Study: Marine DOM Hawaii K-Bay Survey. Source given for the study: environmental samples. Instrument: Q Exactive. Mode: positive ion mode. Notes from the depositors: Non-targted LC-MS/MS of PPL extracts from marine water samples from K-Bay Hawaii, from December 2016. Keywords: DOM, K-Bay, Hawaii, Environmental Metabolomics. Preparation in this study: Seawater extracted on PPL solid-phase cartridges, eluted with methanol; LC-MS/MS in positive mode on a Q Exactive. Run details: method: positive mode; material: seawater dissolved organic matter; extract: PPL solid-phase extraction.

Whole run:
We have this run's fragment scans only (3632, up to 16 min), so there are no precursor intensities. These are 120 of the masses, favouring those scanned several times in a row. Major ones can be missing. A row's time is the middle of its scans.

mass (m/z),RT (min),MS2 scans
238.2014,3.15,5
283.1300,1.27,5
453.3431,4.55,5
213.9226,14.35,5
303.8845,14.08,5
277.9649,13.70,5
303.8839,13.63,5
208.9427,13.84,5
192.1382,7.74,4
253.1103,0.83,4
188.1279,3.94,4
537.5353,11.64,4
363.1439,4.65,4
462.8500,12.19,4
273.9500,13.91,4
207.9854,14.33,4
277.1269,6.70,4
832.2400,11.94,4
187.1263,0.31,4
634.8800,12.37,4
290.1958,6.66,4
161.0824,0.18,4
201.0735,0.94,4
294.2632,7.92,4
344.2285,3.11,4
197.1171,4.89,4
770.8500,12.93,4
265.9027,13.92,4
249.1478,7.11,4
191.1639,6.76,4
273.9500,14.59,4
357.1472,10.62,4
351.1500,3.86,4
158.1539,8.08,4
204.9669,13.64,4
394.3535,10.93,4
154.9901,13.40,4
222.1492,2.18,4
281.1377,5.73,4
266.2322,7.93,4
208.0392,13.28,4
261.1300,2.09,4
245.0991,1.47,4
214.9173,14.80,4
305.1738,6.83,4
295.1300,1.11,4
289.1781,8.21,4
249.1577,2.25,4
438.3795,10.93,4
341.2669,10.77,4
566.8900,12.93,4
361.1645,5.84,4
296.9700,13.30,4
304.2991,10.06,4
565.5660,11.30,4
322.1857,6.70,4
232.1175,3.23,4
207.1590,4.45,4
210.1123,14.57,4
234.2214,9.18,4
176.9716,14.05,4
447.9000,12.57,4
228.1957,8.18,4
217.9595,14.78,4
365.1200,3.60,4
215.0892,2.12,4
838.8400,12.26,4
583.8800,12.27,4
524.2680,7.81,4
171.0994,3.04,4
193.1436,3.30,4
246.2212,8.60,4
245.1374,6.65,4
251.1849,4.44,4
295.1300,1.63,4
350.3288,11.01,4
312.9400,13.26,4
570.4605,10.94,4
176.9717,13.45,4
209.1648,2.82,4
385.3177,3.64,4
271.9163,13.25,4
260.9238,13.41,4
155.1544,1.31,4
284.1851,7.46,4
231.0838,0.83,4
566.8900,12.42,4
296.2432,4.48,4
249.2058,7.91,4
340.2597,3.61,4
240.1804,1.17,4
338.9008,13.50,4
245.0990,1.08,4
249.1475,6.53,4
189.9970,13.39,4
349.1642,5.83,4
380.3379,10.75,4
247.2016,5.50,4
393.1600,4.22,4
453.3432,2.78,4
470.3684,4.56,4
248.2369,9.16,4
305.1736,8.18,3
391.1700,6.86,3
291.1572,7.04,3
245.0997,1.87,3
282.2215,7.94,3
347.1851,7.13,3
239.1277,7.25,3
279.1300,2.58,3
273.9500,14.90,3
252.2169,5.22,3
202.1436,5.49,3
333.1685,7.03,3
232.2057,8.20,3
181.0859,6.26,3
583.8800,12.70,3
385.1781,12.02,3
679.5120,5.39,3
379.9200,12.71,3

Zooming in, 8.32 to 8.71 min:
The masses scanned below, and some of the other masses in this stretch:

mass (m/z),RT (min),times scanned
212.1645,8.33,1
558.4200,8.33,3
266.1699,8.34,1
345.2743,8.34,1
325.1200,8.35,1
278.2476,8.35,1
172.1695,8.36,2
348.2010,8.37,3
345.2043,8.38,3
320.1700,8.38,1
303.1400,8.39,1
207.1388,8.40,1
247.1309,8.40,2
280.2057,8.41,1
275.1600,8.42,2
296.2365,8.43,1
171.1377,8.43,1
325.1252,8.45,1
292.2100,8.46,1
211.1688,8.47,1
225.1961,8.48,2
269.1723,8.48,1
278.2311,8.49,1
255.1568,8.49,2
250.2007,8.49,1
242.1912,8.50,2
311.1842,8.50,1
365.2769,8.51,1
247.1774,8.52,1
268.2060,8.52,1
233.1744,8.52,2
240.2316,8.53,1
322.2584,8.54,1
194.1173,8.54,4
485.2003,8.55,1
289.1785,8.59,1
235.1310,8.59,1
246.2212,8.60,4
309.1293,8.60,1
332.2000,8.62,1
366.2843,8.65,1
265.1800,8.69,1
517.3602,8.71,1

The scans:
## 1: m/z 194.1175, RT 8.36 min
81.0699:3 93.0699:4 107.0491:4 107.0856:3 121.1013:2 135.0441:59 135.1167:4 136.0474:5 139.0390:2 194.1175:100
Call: Ion formula C11H16NO2+; adduct and structure open.
Peaks: 81.0699 C6H9+ loss of C5H7NO2; 93.0699 C7H9+ loss of C4H7NO2; 107.0491 C7H7O+ loss of C4H9NO; 107.0856 C8H11+ loss of C3H5NO2; 121.1013 C9H13+ loss of C2H3NO2; 135.0441 C8H7O2+ loss of C3H9N; 135.1167 C10H15+ loss of CHNO2; 194.1175 C11H16NO2+ precursor

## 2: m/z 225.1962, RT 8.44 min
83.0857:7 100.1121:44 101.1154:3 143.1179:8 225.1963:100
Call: [M+H]+ of C13H24N2O: Dicyclohexylurea, O=C(NC1CCCCC1)NC1CCCCC1. Likely class: Organic carbonic acids and derivatives.
Structure candidates for C13H24N2O [M+H]+, most likely first: Dicyclohexylurea, O=C(NC1CCCCC1)NC1CCCCC1: 97%; something else: 3%
Peaks: 83.0857 C6H11+ from *C1CCCCC1; 100.1121 C6H14N+ from *NC1CCCCC1; 143.1179 C7H15N2O+ from *NC(=O)NC1CCCCC1; 225.1963 C13H25N2O+ precursor

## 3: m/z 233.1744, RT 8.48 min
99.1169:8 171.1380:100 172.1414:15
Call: Likely formula C12H24O4 ([M+H]+, ion C12H25O4+). Likely class: Fatty Acyls.
Structure candidates for C12H24O4 [M+H]+, most likely first: 2-(2-hydroxyethoxy)ethyl octanoate, CCCCCCCC(=O)OCCOCCO: 25%; 2-(2-hydroxyethoxy)ethyl 2-ethylhexanoate, CCCCC(CC)C(=O)OCCOCCO: 10%; CCCC(CCC)C(=O)OCCOCCO (in silico): 4%; something else: 61%
Peaks: 99.1169 C7H15+ loss of C5H10O4; 171.1380 C10H19O2+ loss of C2H6O2

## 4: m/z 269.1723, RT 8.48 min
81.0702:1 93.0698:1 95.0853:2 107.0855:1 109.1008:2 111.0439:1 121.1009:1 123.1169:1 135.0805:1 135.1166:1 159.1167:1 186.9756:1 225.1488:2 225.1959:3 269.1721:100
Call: No annotation.

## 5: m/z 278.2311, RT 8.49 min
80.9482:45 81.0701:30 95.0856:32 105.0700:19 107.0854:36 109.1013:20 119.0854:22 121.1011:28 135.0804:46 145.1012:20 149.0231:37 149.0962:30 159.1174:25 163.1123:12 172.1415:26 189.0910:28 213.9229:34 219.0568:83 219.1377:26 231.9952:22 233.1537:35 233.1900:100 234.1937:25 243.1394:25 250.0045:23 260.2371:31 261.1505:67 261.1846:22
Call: Not annotated.

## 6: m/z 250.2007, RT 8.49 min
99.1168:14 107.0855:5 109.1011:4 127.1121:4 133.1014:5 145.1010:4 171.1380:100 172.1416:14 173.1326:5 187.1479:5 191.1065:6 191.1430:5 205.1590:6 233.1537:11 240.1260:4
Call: Elutes with scan 3, and the two masses fit one molecule, C12H24O4, as [M+H]+ there and [M+NH4]+ here. That would make the ion C12H28NO4+.
Peaks: 99.1168 C7H15+ loss of C5H13NO4; 107.0855 C8H11+; 109.1011 C8H13+; 127.1121 C8H15O+; 133.1014 C10H13+; 171.1380 C10H19O2+

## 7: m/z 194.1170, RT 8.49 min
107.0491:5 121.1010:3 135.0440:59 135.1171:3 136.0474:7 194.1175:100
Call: Ion formula C11H16NO2+; adduct and structure open.
Peaks: 107.0491 C7H7O+ loss of C4H9NO; 121.1010 C9H13+ loss of C2H3NO2; 135.0440 C8H7O2+ loss of C3H9N; 135.1171 C10H15+ loss of CHNO2; 194.1175 C11H16NO2+ precursor

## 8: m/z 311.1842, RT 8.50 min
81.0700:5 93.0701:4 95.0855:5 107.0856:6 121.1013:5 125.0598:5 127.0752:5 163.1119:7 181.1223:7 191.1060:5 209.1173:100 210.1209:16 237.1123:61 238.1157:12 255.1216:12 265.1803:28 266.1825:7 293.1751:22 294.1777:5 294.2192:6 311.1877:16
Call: Ion formula C17H27O5+; adduct and structure open.
Peaks: 81.0700 C6H9+; 93.0701 C7H9+; 95.0855 C7H11+; 107.0856 C8H11+; 121.1013 C9H13+ loss of C8H14O5; 125.0598 C7H9O2+ loss of C10H18O3; 127.0752 C7H11O2+ loss of C10H16O3; 163.1119 C11H15O+ loss of C6H12O4; 181.1223 C11H17O2+ loss of C6H10O3; 191.1060 C12H15O2+ loss of C5H12O3; 209.1173 C12H17O3+ loss of C5H10O2; 237.1123 C13H17O4+ loss of C4H10O; 255.1216 C13H19O5+ loss of C4H8; 265.1803 C16H25O3+ loss of CH2O2; 293.1751 C17H25O4+ loss of H2O; 311.1877 C17H27O5+ precursor

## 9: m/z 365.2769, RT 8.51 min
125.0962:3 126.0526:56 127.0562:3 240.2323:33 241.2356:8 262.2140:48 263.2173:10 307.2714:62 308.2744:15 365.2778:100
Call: [M+Na]+ of C19H38N2O3: Lauramidopropyl betaine, CCCCCCCCCCCC(=O)NCCC[N+](C)(C)CC(=O)[O-], or an isomer much like it. Likely class: Carboxylic acids and derivatives.
Peaks: 125.0962 C8H13O+; 126.0526 C4H9NNaO2+; 240.2323 C15H30NO+ loss of C4H8NNaO2; 262.2140 C15H29NNaO+ loss of C4H9NO2; 307.2714 C17H36N2NaO+ loss of C2H2O2; 365.2778 C19H38N2NaO3+ precursor

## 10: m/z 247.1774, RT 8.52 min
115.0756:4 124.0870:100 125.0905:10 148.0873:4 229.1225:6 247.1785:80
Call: Elutes with scan 2, and together they fit one molecule, C13H24N2O, as [M+H]+ there and [M+Na]+ here. [M+Na]+ of C13H24N2O; best candidate, uncertain: Dicyclohexylurea, O=C(NC1CCCCC1)NC1CCCCC1. Another ion of the same compound would help confirm this.

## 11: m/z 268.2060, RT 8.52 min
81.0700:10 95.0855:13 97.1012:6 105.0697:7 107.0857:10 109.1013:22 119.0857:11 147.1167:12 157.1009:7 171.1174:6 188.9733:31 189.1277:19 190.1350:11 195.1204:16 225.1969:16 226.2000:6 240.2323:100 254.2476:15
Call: Small ions: 171.1174 C13H15+, 157.1009 C12H13+, 147.1167 C11H15+, 119.0857 C9H11+, 109.1013 C8H13+, 107.0857 C8H11+, 105.0697 C8H9+, 97.1012 C7H13+, 95.0855 C7H11+, 81.0700 C6H9+.

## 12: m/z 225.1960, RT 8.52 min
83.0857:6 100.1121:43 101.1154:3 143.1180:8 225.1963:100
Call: [M+H]+ of C13H24N2O: Dicyclohexylurea, O=C(NC1CCCCC1)NC1CCCCC1. Likely class: Organic carbonic acids and derivatives.
Structure candidates for C13H24N2O [M+H]+, most likely first: Dicyclohexylurea, O=C(NC1CCCCC1)NC1CCCCC1: 98%; something else: 2%
Peaks: 83.0857 C6H11+ from *C1CCCCC1; 100.1121 C6H14N+ from *NC1CCCCC1; 143.1180 C7H15N2O+ from *NC(=O)NC1CCCCC1; 225.1963 C13H25N2O+ precursor

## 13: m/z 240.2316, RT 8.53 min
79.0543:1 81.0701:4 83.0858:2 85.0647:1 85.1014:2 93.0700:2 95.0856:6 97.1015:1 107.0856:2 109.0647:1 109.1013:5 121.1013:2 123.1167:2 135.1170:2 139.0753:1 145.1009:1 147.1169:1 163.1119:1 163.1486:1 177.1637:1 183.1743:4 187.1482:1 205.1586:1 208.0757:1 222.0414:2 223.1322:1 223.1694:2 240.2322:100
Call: Ion formula C15H30NO+; adduct and structure open.
Peaks: 79.0543 C6H7+; 81.0701 C6H9+ loss of C9H21NO; 83.0858 C6H11+ loss of C9H19NO; 85.0647 C5H9O+ loss of C10H21N; 85.1014 C6H13+ loss of C9H17NO; 93.0700 C7H9+; 95.0856 C7H11+ loss of C8H19NO; 97.1015 C7H13+ loss of C8H17NO; 107.0856 C8H11+; 109.0647 C7H9O+; 109.1013 C8H13+ loss of C7H17NO; 121.1013 C9H13+; 123.1167 C9H15+ loss of C6H15NO; 163.1486 C12H19+; 177.1637 C13H21+; 183.1743 C12H23O+ loss of C3H7N; 240.2322 C15H30NO+ precursor

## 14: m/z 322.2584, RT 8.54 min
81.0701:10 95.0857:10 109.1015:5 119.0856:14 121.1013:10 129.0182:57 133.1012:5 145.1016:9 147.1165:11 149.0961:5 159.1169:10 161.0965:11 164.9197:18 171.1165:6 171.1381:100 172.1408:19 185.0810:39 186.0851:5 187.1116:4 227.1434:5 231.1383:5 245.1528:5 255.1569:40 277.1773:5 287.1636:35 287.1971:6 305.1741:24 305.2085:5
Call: Tentative composition C16H36NO5+.

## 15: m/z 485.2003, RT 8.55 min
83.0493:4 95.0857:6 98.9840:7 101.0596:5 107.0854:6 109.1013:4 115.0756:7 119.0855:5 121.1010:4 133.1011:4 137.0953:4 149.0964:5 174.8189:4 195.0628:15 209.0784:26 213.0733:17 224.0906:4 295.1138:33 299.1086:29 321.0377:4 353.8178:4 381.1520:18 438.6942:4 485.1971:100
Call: Likely formula C21H34O11 ([M+Na]+, ion C21H34NaO11+). Likely class: Carboxylic acids and derivatives.
Structure candidates for C21H34O11 [M+Na]+, most likely first: COC(=O)CC(C)OC(=O)CC(C)OC(=O)CC(C)OC(=O)CC(C)OC(=O)CC(C)O (in silico): 23%; something else: 77%
Peaks: 83.0493 C5H7O+; 95.0857 C7H11+; 101.0596 C5H9O2+; 107.0854 C8H11+; 109.1013 C8H13+; 115.0756 C6H11O2+; 119.0855 C9H11+; 121.1010 C9H13+; 133.1011 C10H13+; 137.0953 C9H13O+; 149.0964 C10H13O+; 195.0628 C8H12NaO4+; 209.0784 C9H14NaO4+; 213.0733 C8H14NaO5+; 295.1138 C13H20NaO6+ loss of C8H14O5; 299.1086 C12H20NaO7+ loss of C9H14O4; 485.1971 C21H34NaO11+ precursor

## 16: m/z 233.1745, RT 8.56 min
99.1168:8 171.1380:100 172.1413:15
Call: Likely formula C12H24O4 ([M+H]+, ion C12H25O4+). Likely class: Fatty Acyls.
Structure candidates for C12H24O4 [M+H]+, most likely first: 2-(2-hydroxyethoxy)ethyl octanoate, CCCCCCCC(=O)OCCOCCO: 25%; 2-(2-hydroxyethoxy)ethyl 2-ethylhexanoate, CCCCC(CC)C(=O)OCCOCCO: 10%; CCCC(CCC)C(=O)OCCOCCO (in silico): 4%; something else: 61%
Peaks: 99.1168 C7H15+ loss of C5H10O4; 171.1380 C10H19O2+ loss of C2H6O2

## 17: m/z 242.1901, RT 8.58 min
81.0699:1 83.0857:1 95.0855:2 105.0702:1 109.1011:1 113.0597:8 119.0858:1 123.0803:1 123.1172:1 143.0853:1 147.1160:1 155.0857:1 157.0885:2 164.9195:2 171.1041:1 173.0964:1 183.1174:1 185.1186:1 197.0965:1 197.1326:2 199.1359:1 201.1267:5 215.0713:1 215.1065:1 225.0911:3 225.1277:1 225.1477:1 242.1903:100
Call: Losses from the precursor: C2H7N to 197.1326, C3H9N to 183.1174. Small ions: 155.0857 C12H11+, 143.0853 C11H11+, 123.1172 C9H15+, 119.0858 C9H11+, 109.1011 C8H13+, 105.0702 C8H9+, 95.0855 C7H11+, 83.0857 C6H11+, 81.0699 C6H9+.

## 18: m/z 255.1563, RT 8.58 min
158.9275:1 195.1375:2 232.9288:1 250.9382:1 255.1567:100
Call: Appears at about the same time as scan 3, and the two masses fit one molecule, C12H24O4, as [M+H]+ there and [M+Na]+ here. That would make the ion C12H24NaO4+.

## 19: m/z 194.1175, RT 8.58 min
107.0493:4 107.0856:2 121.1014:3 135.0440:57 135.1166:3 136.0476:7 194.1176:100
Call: Ion formula C11H16NO2+; adduct and structure open.
Peaks: 107.0493 C7H7O+ loss of C4H9NO; 107.0856 C8H11+ loss of C3H5NO2; 121.1014 C9H13+ loss of C2H3NO2; 135.0440 C8H7O2+ loss of C3H9N; 135.1166 C10H15+ loss of CHNO2; 194.1176 C11H16NO2+ precursor

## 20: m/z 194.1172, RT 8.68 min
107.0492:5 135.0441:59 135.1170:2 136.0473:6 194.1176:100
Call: Ion formula C11H16NO2+; adduct and structure open.
Peaks: 107.0492 C7H7O+ loss of C4H9NO; 135.0441 C8H7O2+ loss of C3H9N; 135.1170 C10H15+ loss of CHNO2; 194.1176 C11H16NO2+ precursor

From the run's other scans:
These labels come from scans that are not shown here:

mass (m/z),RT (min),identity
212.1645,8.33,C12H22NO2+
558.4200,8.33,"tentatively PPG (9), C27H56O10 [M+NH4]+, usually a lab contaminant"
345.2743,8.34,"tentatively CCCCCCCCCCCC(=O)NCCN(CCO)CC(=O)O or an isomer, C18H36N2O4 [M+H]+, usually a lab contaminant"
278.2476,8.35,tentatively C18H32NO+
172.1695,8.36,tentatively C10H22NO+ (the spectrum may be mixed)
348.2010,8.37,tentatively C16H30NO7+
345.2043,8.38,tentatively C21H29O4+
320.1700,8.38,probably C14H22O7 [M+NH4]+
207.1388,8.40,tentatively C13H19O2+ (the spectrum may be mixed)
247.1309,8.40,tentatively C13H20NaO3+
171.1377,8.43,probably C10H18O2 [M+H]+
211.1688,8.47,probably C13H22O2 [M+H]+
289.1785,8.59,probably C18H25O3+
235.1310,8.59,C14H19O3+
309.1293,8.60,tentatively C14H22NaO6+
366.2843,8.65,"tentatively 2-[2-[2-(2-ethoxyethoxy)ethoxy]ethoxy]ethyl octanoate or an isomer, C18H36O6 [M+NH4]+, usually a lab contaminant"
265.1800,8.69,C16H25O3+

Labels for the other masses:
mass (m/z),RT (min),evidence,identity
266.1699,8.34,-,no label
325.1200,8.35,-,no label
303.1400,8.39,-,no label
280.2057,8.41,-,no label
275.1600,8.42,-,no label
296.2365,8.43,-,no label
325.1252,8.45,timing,probably [M+Na]+ of the molecule that gives 320.1700 (C14H22O7)
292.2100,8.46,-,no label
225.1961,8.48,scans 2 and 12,"Dicyclohexylurea, C13H24N2O [M+H]+, usually a lab contaminant"
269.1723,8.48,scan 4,no label
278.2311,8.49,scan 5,no label
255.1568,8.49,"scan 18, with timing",probably [M+Na]+ of the molecule that gives 233.1744 (C12H24O4)
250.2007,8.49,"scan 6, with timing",probably [M+NH4]+ of the molecule that gives 233.1744 (C12H24O4)
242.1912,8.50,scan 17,no label
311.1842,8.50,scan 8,C17H27O5+
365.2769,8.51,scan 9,"Lauramidopropyl betaine or an isomer, C19H38N2O3 [M+Na]+, usually a lab contaminant"
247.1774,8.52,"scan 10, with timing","probably [M+Na]+ of the molecule that gives 225.1961 (Dicyclohexylurea), usually a lab contaminant"
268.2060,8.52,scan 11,no label
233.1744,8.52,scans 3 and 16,probably C12H24O4 [M+H]+
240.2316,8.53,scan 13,C15H30NO+
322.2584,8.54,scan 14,tentatively C16H36NO5+
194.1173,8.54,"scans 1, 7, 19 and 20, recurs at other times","C11H16NO2+ (perhaps background, or a peak's tail)"
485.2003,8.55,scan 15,probably C21H34O11 [M+Na]+
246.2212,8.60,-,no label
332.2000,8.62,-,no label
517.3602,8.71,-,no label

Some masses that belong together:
- At 8.38 min, 2 masses probably come from one molecule, C14H22O7: 320.1700 [M+NH4]+ and 325.1252 [M+Na]+.
- At 8.48 min, 2 masses probably come from one molecule, Dicyclohexylurea (C13H24N2O), usually a lab contaminant: 225.1961 [M+H]+ and 247.1774 [M+Na]+.
- At 8.52 min, 3 masses probably come from one molecule, C12H24O4: 233.1744 [M+H]+, 255.1568 [M+Na]+ and 250.2007 [M+NH4]+.